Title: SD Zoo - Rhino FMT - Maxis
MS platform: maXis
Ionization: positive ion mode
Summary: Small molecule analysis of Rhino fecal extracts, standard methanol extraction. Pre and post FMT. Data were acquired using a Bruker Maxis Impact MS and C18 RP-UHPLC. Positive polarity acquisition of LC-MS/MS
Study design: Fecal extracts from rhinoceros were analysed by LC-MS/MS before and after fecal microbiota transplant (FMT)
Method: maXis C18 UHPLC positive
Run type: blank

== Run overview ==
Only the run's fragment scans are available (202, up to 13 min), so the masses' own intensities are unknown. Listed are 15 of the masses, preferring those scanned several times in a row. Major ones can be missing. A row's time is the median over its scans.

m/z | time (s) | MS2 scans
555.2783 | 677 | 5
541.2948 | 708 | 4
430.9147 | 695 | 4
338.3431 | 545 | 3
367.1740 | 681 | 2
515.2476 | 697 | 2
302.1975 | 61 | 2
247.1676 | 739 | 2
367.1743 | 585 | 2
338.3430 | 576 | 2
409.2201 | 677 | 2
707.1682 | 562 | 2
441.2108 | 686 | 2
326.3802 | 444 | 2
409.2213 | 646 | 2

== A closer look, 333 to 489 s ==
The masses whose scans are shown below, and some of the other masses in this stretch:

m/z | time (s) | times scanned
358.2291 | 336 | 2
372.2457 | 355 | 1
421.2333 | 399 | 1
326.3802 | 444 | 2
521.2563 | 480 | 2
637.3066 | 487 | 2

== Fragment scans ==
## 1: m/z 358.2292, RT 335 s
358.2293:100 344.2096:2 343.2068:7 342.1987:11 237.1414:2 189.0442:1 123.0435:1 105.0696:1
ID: [M]+ of C24H28N3; best candidate, uncertain: CNc1ccc(C(=C2C=CC(=[N+](C)C)C=C2)c2ccc(N(C)C)cc2)cc1. Likely class: Benzene and substituted derivatives.
Assigned peaks: 105.0696 = C8H9+ | 237.1414 = C16H17N2+ | 342.1987 = C23H24N3+ (CH4 lost) | 358.2293 = C24H28N3+ precursor
Possible structures for C24H28N3 [M]+ (probability): CNc1ccc(C(=C2C=CC(=[N+](C)C)C=C2)c2ccc(N(C)C)cc2)cc1 (58%) | other (42%)

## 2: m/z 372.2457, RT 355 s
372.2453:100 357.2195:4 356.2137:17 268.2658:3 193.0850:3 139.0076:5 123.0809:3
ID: Ion formula probably C25H30N3+.

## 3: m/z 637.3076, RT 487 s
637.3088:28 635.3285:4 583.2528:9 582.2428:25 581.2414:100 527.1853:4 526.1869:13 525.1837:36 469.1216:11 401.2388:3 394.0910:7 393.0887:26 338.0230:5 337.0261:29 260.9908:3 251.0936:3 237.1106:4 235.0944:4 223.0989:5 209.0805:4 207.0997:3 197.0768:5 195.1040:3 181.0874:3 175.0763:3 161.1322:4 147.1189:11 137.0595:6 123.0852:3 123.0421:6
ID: Ion formula probably C33H51O8P2+.
Assigned peaks: 223.0989 = C12H15O4+ | 393.0887 = C15H23O8P2+ | 469.1216 = C21H27O8P2+ | 525.1837 = C25H35O8P2+ | 581.2414 = C29H43O8P2+ (C4H8 lost) | 637.3088 = C33H51O8P2+ precursor
Possible structures for C33H50O8P2 [M+H]+ (probability): CC(C)(C)c1ccc(OP2(=O)OCC3(CO2)COP(=O)(Oc2ccc(C(C)(C)C)cc2C(C)(C)C)OC3)c(C(C)(C)C)c1 (47%) | other (53%)

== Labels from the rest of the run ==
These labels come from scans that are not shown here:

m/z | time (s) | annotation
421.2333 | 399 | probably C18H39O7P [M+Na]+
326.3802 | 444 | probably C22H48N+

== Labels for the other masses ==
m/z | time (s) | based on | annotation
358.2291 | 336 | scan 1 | tentatively CNc1ccc(C(=C2C=CC(=[N+](C)C)C=C2)c2ccc(N(C)C)cc2)cc1, C24H28N3 [M]+, usually a lab contaminant
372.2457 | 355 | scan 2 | tentatively C25H30N3+
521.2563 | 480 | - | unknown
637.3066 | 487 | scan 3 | tentatively C33H51O8P2+